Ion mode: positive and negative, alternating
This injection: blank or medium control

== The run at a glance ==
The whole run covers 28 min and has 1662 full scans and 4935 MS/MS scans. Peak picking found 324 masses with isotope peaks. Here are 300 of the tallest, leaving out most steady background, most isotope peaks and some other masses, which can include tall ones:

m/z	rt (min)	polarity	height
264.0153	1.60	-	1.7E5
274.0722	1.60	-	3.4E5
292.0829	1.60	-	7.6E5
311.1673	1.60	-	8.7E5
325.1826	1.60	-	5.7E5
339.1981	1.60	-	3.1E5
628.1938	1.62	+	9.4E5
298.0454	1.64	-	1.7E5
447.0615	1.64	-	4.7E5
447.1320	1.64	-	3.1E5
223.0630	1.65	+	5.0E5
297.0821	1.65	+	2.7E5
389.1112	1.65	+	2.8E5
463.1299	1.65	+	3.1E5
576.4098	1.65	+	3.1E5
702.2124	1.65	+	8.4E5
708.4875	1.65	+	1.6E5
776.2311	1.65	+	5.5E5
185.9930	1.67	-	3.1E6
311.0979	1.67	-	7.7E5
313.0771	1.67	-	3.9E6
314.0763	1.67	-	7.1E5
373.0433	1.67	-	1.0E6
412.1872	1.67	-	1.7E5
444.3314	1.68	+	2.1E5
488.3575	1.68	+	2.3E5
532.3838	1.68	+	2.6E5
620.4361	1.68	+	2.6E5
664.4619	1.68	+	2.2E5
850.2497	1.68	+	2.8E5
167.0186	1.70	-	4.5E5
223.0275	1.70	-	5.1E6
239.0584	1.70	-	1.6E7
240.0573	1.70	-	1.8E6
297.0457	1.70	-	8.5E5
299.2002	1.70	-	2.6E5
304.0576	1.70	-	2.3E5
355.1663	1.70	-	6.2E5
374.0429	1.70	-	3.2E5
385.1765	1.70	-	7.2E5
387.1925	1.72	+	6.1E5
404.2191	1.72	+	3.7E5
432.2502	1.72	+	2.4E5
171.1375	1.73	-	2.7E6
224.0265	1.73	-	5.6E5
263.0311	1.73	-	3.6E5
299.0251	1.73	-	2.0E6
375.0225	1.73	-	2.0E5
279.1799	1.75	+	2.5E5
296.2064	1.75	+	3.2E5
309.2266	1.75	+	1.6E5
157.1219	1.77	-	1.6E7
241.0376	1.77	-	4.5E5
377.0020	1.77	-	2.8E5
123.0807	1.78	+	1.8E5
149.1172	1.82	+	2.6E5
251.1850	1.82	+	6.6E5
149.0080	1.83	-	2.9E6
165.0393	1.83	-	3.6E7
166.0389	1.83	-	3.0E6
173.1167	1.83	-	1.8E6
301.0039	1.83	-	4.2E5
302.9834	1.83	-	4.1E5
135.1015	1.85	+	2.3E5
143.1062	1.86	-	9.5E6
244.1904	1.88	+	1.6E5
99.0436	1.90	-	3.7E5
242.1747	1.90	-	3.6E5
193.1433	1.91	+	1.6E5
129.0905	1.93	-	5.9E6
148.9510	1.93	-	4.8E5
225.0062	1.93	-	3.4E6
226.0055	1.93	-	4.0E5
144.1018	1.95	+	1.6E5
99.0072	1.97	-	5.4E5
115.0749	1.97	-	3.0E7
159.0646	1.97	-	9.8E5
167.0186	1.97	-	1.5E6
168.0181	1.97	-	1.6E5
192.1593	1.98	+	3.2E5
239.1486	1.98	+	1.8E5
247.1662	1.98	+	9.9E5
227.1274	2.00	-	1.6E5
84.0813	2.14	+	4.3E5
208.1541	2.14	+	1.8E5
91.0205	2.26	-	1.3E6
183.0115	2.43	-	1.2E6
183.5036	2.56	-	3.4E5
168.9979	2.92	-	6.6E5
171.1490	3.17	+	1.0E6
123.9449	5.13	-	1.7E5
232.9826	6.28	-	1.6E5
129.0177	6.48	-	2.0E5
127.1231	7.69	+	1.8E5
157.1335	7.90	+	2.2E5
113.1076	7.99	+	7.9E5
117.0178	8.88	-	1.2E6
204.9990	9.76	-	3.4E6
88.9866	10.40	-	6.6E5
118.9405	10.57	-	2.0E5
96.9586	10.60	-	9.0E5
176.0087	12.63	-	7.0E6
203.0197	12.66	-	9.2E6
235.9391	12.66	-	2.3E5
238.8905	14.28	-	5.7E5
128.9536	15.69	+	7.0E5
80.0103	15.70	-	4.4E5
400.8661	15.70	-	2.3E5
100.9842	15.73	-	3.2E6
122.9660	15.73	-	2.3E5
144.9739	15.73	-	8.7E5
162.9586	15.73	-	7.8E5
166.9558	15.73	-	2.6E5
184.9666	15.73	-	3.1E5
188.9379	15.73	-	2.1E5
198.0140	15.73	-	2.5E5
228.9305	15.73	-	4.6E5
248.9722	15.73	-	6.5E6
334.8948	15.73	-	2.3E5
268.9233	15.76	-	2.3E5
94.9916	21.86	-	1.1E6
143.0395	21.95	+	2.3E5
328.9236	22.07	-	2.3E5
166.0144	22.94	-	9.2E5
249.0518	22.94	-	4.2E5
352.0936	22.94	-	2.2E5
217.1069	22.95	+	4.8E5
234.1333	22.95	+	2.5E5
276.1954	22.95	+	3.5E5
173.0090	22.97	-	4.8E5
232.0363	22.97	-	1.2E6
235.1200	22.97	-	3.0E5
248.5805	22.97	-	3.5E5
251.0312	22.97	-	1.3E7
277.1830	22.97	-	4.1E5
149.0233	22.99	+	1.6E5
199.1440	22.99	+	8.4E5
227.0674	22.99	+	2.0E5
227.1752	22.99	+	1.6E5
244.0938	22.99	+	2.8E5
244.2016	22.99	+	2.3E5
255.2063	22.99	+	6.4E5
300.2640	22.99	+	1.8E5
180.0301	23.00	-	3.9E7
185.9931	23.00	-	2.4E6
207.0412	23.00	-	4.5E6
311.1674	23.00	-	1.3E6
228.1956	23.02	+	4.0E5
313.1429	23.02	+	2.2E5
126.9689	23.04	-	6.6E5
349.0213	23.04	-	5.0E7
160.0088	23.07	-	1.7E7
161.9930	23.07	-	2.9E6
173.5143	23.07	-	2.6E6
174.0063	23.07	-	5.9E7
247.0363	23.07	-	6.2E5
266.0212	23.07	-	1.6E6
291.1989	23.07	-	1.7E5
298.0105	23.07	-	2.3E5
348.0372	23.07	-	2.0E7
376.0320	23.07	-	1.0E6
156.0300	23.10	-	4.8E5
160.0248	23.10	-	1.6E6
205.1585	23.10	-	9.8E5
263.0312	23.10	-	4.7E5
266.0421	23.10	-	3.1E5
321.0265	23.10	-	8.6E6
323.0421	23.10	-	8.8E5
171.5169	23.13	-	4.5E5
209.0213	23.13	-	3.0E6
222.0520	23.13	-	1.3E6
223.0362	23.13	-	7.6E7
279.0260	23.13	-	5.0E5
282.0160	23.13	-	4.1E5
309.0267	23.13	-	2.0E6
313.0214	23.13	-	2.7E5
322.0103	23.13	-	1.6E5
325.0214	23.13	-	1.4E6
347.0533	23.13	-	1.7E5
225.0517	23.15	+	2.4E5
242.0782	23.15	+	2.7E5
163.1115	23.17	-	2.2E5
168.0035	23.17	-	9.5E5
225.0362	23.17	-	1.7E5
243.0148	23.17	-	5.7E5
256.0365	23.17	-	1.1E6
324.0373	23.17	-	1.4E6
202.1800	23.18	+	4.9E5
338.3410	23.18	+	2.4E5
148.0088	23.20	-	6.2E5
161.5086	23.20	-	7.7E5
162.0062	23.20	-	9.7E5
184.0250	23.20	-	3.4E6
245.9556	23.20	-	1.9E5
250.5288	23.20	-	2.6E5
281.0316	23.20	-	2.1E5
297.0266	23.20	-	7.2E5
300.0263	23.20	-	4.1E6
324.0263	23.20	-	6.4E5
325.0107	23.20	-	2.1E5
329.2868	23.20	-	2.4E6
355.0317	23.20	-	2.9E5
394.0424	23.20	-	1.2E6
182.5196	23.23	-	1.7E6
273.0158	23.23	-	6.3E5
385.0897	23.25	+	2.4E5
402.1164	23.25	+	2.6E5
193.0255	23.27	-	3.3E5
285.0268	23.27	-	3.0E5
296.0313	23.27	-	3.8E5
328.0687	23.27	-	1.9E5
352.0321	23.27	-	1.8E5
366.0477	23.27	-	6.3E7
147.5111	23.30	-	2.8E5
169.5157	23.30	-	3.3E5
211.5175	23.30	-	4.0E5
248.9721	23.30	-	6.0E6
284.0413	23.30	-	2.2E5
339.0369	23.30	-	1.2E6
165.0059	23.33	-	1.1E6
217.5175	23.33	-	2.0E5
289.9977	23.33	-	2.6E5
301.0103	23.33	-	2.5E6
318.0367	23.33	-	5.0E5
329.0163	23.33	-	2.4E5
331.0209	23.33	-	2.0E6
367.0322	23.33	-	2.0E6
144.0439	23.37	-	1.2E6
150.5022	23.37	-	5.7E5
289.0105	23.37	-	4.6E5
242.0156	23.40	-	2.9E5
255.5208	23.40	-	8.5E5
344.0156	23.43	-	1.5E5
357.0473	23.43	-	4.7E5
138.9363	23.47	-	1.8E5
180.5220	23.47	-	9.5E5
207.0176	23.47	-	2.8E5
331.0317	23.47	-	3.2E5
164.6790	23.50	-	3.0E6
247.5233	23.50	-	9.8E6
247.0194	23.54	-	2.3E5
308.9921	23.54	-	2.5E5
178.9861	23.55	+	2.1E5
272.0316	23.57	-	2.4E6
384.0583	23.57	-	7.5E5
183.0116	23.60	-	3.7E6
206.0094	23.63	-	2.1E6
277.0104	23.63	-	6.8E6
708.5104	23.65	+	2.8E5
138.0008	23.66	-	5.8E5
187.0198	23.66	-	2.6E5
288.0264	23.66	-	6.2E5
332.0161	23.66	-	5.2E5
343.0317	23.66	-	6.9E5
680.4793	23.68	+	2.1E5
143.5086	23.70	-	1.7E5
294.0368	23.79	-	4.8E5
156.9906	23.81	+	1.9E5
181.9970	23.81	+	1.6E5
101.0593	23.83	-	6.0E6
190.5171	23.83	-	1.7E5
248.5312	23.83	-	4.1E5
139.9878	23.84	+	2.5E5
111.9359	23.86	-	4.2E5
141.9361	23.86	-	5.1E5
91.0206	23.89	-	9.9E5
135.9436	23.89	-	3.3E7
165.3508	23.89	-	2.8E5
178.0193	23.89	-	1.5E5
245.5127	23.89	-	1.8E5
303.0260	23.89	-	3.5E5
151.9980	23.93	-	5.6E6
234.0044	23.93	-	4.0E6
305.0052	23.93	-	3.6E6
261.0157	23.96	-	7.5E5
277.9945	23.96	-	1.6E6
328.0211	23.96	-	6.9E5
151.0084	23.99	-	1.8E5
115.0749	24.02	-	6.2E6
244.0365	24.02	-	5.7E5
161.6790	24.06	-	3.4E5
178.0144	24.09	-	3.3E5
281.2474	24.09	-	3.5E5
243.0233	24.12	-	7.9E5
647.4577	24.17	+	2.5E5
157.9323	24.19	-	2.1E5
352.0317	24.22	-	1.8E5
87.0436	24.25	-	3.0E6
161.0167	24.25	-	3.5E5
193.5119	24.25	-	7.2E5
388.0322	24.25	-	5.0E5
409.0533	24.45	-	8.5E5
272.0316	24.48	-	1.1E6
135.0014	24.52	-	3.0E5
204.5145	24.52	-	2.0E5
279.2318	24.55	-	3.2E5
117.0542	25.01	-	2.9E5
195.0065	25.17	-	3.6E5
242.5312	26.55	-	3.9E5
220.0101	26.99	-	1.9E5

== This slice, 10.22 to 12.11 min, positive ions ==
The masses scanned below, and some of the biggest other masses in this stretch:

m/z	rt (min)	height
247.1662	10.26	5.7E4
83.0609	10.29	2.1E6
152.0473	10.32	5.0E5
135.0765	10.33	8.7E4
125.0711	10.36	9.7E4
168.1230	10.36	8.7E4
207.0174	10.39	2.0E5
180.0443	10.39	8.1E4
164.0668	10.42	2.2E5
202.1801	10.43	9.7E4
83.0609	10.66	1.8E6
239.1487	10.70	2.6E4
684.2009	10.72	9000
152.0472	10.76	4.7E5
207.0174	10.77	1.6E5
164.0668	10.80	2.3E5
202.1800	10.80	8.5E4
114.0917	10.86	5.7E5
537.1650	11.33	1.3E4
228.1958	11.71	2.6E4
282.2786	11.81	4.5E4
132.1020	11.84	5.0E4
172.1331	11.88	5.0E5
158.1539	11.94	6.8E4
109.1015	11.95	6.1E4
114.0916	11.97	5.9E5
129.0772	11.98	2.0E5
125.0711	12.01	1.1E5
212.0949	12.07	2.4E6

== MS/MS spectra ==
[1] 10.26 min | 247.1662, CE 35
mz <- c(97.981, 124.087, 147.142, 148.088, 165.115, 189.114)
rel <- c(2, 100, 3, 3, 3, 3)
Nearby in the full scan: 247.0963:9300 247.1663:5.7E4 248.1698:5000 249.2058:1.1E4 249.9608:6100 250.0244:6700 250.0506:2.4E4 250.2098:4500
Tentative composition C12H19N6+. A better scan would help confirm this. (p = 0.69).
Peaks:
124.087: C6H10N3+

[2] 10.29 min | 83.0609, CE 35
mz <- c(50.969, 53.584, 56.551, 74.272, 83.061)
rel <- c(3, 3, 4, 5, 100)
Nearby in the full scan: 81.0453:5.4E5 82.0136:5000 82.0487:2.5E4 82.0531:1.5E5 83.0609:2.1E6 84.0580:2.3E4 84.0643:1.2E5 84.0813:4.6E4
Tentative composition C4H7N2+. Another ion of the same compound would help confirm this.

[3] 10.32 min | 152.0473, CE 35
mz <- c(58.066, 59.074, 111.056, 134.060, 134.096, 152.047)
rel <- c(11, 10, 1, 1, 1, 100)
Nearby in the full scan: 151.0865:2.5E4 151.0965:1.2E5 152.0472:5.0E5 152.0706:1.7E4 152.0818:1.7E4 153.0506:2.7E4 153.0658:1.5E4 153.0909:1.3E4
Tentatively Caprolactam, OC1=NCCCCC1 (C6H11NO, [M+K]+). Another ion of the same compound would help confirm this. (p = 0.66).
Peaks:
152.047: C6H11KNO+ (precursor)
58.066: C3H8N+ (C3H3KO lost)

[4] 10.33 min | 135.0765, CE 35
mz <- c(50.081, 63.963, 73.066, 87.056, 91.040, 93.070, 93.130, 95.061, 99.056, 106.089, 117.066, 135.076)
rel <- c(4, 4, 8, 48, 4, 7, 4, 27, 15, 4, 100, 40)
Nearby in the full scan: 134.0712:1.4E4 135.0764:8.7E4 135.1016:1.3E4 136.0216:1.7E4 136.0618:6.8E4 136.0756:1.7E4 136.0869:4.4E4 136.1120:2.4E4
Likely formula C4H10N2O3 ([M+H]+, ion C4H11N2O3+). (p = 0.71).
Peaks:
135.076: C4H11N2O3+ (precursor)
117.066: C4H9N2O2+ (H2O lost)
99.056: C4H7N2O+ (2 H2O lost)
91.040: C3H7O3+ (CH4N2 lost)
87.056: C3H7N2O+ (CH4O2 lost)

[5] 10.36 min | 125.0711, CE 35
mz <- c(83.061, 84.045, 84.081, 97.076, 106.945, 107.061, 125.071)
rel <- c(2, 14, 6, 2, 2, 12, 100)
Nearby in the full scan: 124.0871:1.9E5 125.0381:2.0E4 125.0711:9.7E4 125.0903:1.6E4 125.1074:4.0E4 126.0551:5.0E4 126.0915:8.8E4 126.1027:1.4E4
Composition C6H9N2O+; not identified further. (p = 1.00).
Peaks:
125.071: C6H9N2O+ (precursor)
107.061: C6H7N2+ (H2O lost)
97.076: C5H9N2+ (CO lost)
84.045: C4H6NO+ (C2H3N lost)
83.061: C4H7N2+ (C2H2O lost)

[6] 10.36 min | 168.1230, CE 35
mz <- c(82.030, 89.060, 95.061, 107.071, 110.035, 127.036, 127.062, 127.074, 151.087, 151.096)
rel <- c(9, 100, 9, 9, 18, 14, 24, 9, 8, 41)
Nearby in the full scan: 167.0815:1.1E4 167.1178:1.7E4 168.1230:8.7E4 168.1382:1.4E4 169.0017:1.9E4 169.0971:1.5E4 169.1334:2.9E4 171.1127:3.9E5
[M+NH4]+ of C6H14O4; a weak lead is Triethylene glycol, OCCOCCOCCO or something close to it. (p = 0.52). Likely class: Organooxygen compounds.
Candidates for C6H14O4 [M+NH4]+, with the chance of each:
0.50 Triethylene glycol, OCCOCCOCCO
0.50 other
Peaks:
151.096: C6H15O4+ (NH3 lost)
107.071: C4H11O3+ (C2H7NO lost)
89.060: C4H9O2+

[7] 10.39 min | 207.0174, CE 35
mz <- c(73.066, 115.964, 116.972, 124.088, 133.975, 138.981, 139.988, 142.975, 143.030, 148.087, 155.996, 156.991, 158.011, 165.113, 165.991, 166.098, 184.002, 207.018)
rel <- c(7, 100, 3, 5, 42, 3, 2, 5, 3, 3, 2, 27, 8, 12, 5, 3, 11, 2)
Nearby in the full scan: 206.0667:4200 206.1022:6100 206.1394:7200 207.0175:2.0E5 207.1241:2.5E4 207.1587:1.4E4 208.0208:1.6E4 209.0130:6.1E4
Likely inorganic or metal-containing ion. (p = 0.80)

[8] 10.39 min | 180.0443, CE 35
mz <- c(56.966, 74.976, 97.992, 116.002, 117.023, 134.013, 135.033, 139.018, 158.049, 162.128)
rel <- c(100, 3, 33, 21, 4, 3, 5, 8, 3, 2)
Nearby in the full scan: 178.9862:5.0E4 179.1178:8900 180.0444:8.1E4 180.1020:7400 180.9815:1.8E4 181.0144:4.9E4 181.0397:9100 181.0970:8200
Probably not a sample metabolite as such: calcium adduct ion, CaC6H10N3O+. (p = 0.90)

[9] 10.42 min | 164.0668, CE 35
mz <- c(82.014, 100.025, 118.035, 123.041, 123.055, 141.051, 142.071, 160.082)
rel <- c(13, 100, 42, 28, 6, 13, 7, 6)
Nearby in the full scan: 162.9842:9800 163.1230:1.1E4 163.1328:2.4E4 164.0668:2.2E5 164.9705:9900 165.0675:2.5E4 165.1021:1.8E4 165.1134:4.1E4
Probably not a sample metabolite as such: magnesium adduct ion, MgC6H10N3O+. (p = 0.56)

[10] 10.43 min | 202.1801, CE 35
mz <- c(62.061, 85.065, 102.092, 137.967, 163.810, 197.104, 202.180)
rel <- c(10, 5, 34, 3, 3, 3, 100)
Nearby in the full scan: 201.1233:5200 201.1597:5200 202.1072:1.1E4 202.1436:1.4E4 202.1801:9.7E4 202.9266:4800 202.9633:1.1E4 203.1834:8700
[M+H]+ of C11H23NO2; a weak lead is 4-Hydroxy-1-(2-hydroxyethyl)-2,2,6,6-tetramethylpiperidine, CC1(C)CC(O)CC(C)(C)N1CCO or something close to it. (p = 0.52). Likely class: Piperidines.
Candidates for C11H23NO2 [M+H]+, with the chance of each:
0.38 4-Hydroxy-1-(2-hydroxyethyl)-2,2,6,6-tetramethylpiperidine, CC1(C)CC(O)CC(C)(C)N1CCO
0.04 1-(2-hydroxyethyl)-2,2,5,6-tetramethylpiperidin-4-ol, CC1C(O)CC(C)(C)N(CCO)C1C
0.04 1-(2-hydroxyethyl)-2,2,5,5-tetramethylpiperidin-4-ol, CC1(C)CN(CCO)C(C)(C)CC1O
0.54 other
Peaks:
202.180: C11H24NO2+ (precursor)
102.092: C5H12NO+
85.065: C5H9O+
62.061: C2H8NO+

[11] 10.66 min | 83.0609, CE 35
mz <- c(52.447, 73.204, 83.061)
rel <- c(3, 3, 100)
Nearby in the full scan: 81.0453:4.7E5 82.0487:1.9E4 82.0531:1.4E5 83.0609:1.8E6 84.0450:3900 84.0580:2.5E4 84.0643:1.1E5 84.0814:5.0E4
Tentative composition C4H7N2+. Another ion of the same compound would help confirm this.

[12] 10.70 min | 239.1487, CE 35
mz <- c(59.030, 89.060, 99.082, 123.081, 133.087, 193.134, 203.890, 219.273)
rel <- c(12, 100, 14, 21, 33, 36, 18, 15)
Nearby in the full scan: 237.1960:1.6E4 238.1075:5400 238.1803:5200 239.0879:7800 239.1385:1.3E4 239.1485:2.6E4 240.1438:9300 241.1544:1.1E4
Likely formula C10H22O6 ([M+H]+, ion C10H23O6+). (p = 0.93). Likely class: Organooxygen compounds.
Peaks:
133.087: C6H13O3+
123.081: C8H11O+
99.082: C6H11O+
89.060: C4H9O2+

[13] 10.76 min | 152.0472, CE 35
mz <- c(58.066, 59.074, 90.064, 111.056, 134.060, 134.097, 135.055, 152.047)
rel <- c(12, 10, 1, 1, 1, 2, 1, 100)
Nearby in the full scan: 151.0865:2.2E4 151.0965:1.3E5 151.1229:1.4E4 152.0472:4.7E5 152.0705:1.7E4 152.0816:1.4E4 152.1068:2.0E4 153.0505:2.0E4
Tentatively Caprolactam, OC1=NCCCCC1 (C6H11NO, [M+K]+). Another ion of the same compound would help confirm this. (p = 0.65).
Peaks:
152.047: C6H11KNO+ (precursor)
58.066: C3H8N+ (C3H3KO lost)

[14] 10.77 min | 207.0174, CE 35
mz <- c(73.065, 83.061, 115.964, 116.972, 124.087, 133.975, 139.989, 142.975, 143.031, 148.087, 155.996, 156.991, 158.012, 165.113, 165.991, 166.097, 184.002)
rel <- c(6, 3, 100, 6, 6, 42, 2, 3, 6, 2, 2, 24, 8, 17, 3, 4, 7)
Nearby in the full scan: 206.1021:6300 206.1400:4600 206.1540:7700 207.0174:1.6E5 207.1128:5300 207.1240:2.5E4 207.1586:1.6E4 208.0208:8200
Likely inorganic or metal-containing ion. (p = 0.80)

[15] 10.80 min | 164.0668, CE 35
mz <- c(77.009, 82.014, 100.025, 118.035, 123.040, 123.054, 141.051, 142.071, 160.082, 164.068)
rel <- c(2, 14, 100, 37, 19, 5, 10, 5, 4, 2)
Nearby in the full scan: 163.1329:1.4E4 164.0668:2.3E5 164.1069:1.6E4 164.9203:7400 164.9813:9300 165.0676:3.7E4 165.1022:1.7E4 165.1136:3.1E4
Probably not a sample metabolite as such: magnesium adduct ion, MgC6H10N3O+. (p = 0.56)

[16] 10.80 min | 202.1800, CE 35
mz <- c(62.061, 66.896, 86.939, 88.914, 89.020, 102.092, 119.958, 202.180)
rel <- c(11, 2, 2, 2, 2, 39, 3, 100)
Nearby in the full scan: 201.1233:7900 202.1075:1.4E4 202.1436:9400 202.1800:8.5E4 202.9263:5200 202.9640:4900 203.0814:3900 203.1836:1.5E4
Likely 4-Hydroxy-1-(2-hydroxyethyl)-2,2,6,6-tetramethylpiperidine, CC1(C)CC(O)CC(C)(C)N1CCO (C11H23NO2, [M+H]+). (p = 0.75).
Candidates for C11H23NO2 [M+H]+, with the chance of each:
0.75 4-Hydroxy-1-(2-hydroxyethyl)-2,2,6,6-tetramethylpiperidine, CC1(C)CC(O)CC(C)(C)N1CCO
0.25 other
Peaks:
202.180: C11H24NO2+ (precursor)
102.092: C5H12NO+
62.061: C2H8NO+

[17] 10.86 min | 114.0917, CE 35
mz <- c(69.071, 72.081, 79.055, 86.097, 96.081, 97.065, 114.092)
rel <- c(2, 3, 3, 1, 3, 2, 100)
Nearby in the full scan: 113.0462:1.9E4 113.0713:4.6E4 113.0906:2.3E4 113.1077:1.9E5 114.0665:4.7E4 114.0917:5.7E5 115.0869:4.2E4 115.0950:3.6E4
Likely Caprolactam, OC1=NCCCCC1 (C6H11NO, [M+H]+). (p = 0.71).
Candidates for C6H11NO [M+H]+, with the chance of each:
0.71 Caprolactam, OC1=NCCCCC1
0.29 other
Peaks:
114.092: C6H12NO+ (precursor)
97.065: C6H9O+ (NH3 lost)
96.081: C6H10N+ (H2O lost)
86.097: C5H12N+ (CO lost)
79.055: C6H7+ (H2O + NH3 lost)
72.081: C4H10N+ (C2H2O lost)
69.071: C5H9+ (CH3NO lost)

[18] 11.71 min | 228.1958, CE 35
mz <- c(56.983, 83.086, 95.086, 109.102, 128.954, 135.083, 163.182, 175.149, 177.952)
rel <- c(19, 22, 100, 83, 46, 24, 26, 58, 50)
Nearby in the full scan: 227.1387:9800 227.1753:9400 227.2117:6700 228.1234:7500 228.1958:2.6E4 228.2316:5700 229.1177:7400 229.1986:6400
Tentative composition C13H26NO2+. (p = 0.71).
Peaks:
175.149: C13H19+ (2 H2O + NH3 lost)
109.102: C8H13+
95.086: C7H11+
83.086: C6H11+

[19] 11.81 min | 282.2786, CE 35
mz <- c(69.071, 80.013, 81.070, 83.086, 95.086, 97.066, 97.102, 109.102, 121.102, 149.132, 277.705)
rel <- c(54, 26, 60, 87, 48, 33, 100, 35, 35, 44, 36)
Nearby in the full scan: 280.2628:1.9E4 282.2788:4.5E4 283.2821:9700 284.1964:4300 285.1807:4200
Composition C18H36NO+; not identified further. (p = 1.00). Likely class: Fatty Acyls.
Peaks:
149.132: C11H17+
121.102: C9H13+
109.102: C8H13+
97.102: C7H13+
97.066: C6H9O+
95.086: C7H11+
83.086: C6H11+
81.070: C6H9+
69.071: C5H9+

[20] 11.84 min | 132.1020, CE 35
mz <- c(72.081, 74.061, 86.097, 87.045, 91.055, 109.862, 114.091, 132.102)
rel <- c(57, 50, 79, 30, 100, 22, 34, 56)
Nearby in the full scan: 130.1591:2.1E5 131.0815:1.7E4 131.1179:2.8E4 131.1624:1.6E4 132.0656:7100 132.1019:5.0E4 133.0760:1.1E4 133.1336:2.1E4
Composition C6H14NO2+; not identified further. (p = 0.96).
Peaks:
132.102: C6H14NO2+ (precursor)
114.091: C6H12NO+ (H2O lost)
87.045: C4H7O2+ (C2H7N lost)
86.097: C5H12N+ (CH2O2 lost)
74.061: C3H8NO+ (C3H6O lost)
72.081: C4H10N+ (C2H4O2 lost)

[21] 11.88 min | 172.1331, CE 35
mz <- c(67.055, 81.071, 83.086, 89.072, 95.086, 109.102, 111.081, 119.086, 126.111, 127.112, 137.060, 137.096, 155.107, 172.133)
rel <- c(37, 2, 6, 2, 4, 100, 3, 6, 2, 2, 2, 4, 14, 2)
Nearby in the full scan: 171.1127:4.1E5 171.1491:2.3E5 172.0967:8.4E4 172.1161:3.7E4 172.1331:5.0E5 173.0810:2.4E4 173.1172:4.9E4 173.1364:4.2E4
Composition C9H18NO2+; not identified further. (p = 1.00).
Peaks:
172.133: C9H18NO2+ (precursor)
155.107: C9H15O2+ (NH3 lost)
137.096: C9H13O+ (H2O + NH3 lost)
119.086: C9H11+ (2 H2O + NH3 lost)
109.102: C8H13+ (CH5NO2 lost)
95.086: C7H11+ (C2H7NO2 lost)
83.086: C6H11+ (C3H7NO2 lost)
67.055: C5H7+

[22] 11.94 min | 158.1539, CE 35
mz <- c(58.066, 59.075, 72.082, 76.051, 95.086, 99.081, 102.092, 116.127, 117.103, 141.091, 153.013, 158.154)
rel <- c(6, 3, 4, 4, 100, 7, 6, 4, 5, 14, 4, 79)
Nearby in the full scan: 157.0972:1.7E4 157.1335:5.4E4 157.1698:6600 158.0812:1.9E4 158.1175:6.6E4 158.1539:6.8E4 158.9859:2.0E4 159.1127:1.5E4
Composition C9H20NO+; not identified further. (p = 0.92).
Peaks:
158.154: C9H20NO+ (precursor)
102.092: C5H12NO+ (C4H8 lost)
99.081: C6H11O+ (C3H9N lost)
95.086: C7H11+
72.082: C4H10N+ (C5H10O lost)
58.066: C3H8N+

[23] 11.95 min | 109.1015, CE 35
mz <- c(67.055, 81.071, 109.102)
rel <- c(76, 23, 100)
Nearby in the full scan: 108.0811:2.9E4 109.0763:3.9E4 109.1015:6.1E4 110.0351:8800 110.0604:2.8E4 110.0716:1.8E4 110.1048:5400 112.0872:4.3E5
Composition C8H13+; not identified further. (p = 1.00).
Peaks:
109.102: C8H13+ (precursor)
81.071: C6H9+ (C2H4 lost)
67.055: C5H7+ (C3H6 lost)

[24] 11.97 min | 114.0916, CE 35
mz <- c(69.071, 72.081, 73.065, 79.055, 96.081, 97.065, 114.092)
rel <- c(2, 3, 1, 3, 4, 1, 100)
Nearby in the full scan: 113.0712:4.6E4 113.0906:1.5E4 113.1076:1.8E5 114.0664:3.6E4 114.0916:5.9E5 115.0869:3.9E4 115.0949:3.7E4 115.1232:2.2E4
Likely Caprolactam, OC1=NCCCCC1 (C6H11NO, [M+H]+). (p = 0.71).
Candidates for C6H11NO [M+H]+, with the chance of each:
0.71 Caprolactam, OC1=NCCCCC1
0.29 other
Peaks:
114.092: C6H12NO+ (precursor)
97.065: C6H9O+ (NH3 lost)
96.081: C6H10N+ (H2O lost)
79.055: C6H7+ (H2O + NH3 lost)
73.065: C4H9O+ (C2H3N lost)
72.081: C4H10N+ (C2H2O lost)
69.071: C5H9+ (CH3NO lost)

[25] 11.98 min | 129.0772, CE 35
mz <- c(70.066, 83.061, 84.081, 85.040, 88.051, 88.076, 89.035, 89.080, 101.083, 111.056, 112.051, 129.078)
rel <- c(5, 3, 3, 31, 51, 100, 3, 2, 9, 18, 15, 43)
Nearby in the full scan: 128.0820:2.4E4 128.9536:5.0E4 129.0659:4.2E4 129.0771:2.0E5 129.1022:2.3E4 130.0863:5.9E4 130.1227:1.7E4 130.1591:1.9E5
Composition C4H9N4O+; not identified further. (p = 0.96). Likely class: Carboxylic acids and derivatives.
Peaks:
129.078: C4H9N4O+ (precursor)
112.051: C4H6N3O+ (NH3 lost)
85.040: C3H5N2O+ (CH4N2 lost)

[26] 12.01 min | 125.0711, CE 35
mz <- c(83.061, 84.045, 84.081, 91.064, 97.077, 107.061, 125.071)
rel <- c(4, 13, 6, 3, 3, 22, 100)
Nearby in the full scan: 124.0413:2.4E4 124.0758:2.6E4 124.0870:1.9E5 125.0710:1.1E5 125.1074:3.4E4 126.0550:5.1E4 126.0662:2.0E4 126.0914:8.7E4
Composition C6H9N2O+; not identified further. (p = 1.00).
Peaks:
125.071: C6H9N2O+ (precursor)
107.061: C6H7N2+ (H2O lost)
97.077: C5H9N2+ (CO lost)
84.045: C4H6NO+ (C2H3N lost)
83.061: C4H7N2+ (C2H2O lost)

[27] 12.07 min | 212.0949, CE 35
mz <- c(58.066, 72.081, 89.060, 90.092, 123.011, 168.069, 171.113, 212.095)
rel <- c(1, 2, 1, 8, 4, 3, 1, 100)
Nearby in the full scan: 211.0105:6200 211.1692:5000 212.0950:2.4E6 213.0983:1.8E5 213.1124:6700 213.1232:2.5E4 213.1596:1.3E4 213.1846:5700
Composition C7H18NO4S+; not identified further. (p = 1.00). Likely class: Organic sulfonic acids and derivatives.
Peaks:
212.095: C7H18NO4S+ (precursor)
168.069: C5H14NO3S+ (C2H4O lost)
123.011: C3H7O3S+ (C4H11NO lost)
90.092: C4H12NO+
89.060: C4H9O2+
72.081: C4H10N+
58.066: C3H8N+

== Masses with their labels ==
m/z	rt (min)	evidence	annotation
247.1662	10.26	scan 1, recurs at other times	tentatively C12H19N6+ (perhaps background, or a peak's tail)
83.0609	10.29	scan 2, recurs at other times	tentatively C4H7N2+ (perhaps background, or a peak's tail)
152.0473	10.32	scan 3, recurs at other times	tentatively Caprolactam, C6H11NO [M+K]+, usually a lab contaminant (perhaps background, or a peak's tail)
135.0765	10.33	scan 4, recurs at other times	probably C4H10N2O3 [M+H]+ (perhaps background, or a peak's tail)
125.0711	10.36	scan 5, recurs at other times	C6H9N2O+ (perhaps background, or a peak's tail)
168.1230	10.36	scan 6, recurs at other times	tentatively Triethylene glycol or an isomer, C6H14O4 [M+NH4]+, usually a lab contaminant (perhaps background, or a peak's tail)
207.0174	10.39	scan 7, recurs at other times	probably an inorganic or metal-containing ion (perhaps background, or a peak's tail)
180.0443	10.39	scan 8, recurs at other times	probably a calcium adduct ion (perhaps background, or a peak's tail)
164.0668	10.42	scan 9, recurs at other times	probably a magnesium adduct ion (perhaps background, or a peak's tail)
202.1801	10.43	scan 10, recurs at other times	tentatively 4-Hydroxy-1-(2-hydroxyethyl)-2,2,6,6-tetramethylpiperidine or an isomer, C11H23NO2 [M+H]+, usually a lab contaminant (perhaps background, or a peak's tail)
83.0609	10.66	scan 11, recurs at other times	tentatively C4H7N2+ (perhaps background, or a peak's tail)
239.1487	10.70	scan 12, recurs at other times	probably C10H22O6 [M+H]+ (perhaps background, or a peak's tail)
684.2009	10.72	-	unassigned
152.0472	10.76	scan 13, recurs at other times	tentatively Caprolactam, C6H11NO [M+K]+, usually a lab contaminant (perhaps background, or a peak's tail)
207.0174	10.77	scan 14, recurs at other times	probably an inorganic or metal-containing ion (perhaps background, or a peak's tail)
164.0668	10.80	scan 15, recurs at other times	probably a magnesium adduct ion (perhaps background, or a peak's tail)
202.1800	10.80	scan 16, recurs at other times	likely 4-Hydroxy-1-(2-hydroxyethyl)-2,2,6,6-tetramethylpiperidine, C11H23NO2 [M+H]+, usually a lab contaminant (perhaps background, or a peak's tail)
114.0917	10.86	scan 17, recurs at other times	likely Caprolactam, C6H11NO [M+H]+, usually a lab contaminant (perhaps background, or a peak's tail)
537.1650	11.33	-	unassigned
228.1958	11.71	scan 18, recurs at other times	tentatively C13H26NO2+ (perhaps background, or a peak's tail)
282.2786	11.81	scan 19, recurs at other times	C18H36NO+ (perhaps background, or a peak's tail)
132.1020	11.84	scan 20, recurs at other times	C6H14NO2+ (perhaps background, or a peak's tail)
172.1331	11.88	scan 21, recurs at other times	C9H18NO2+ (perhaps background, or a peak's tail)
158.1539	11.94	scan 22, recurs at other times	C9H20NO+ (perhaps background, or a peak's tail)
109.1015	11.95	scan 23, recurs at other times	C8H13+ (perhaps background, or a peak's tail)
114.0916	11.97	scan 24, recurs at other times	likely Caprolactam, C6H11NO [M+H]+, usually a lab contaminant (perhaps background, or a peak's tail)
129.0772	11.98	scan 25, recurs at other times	C4H9N4O+ (perhaps background, or a peak's tail)
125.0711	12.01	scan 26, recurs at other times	C6H9N2O+ (perhaps background, or a peak's tail)
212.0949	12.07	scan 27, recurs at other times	C7H18NO4S+ (perhaps background, or a peak's tail)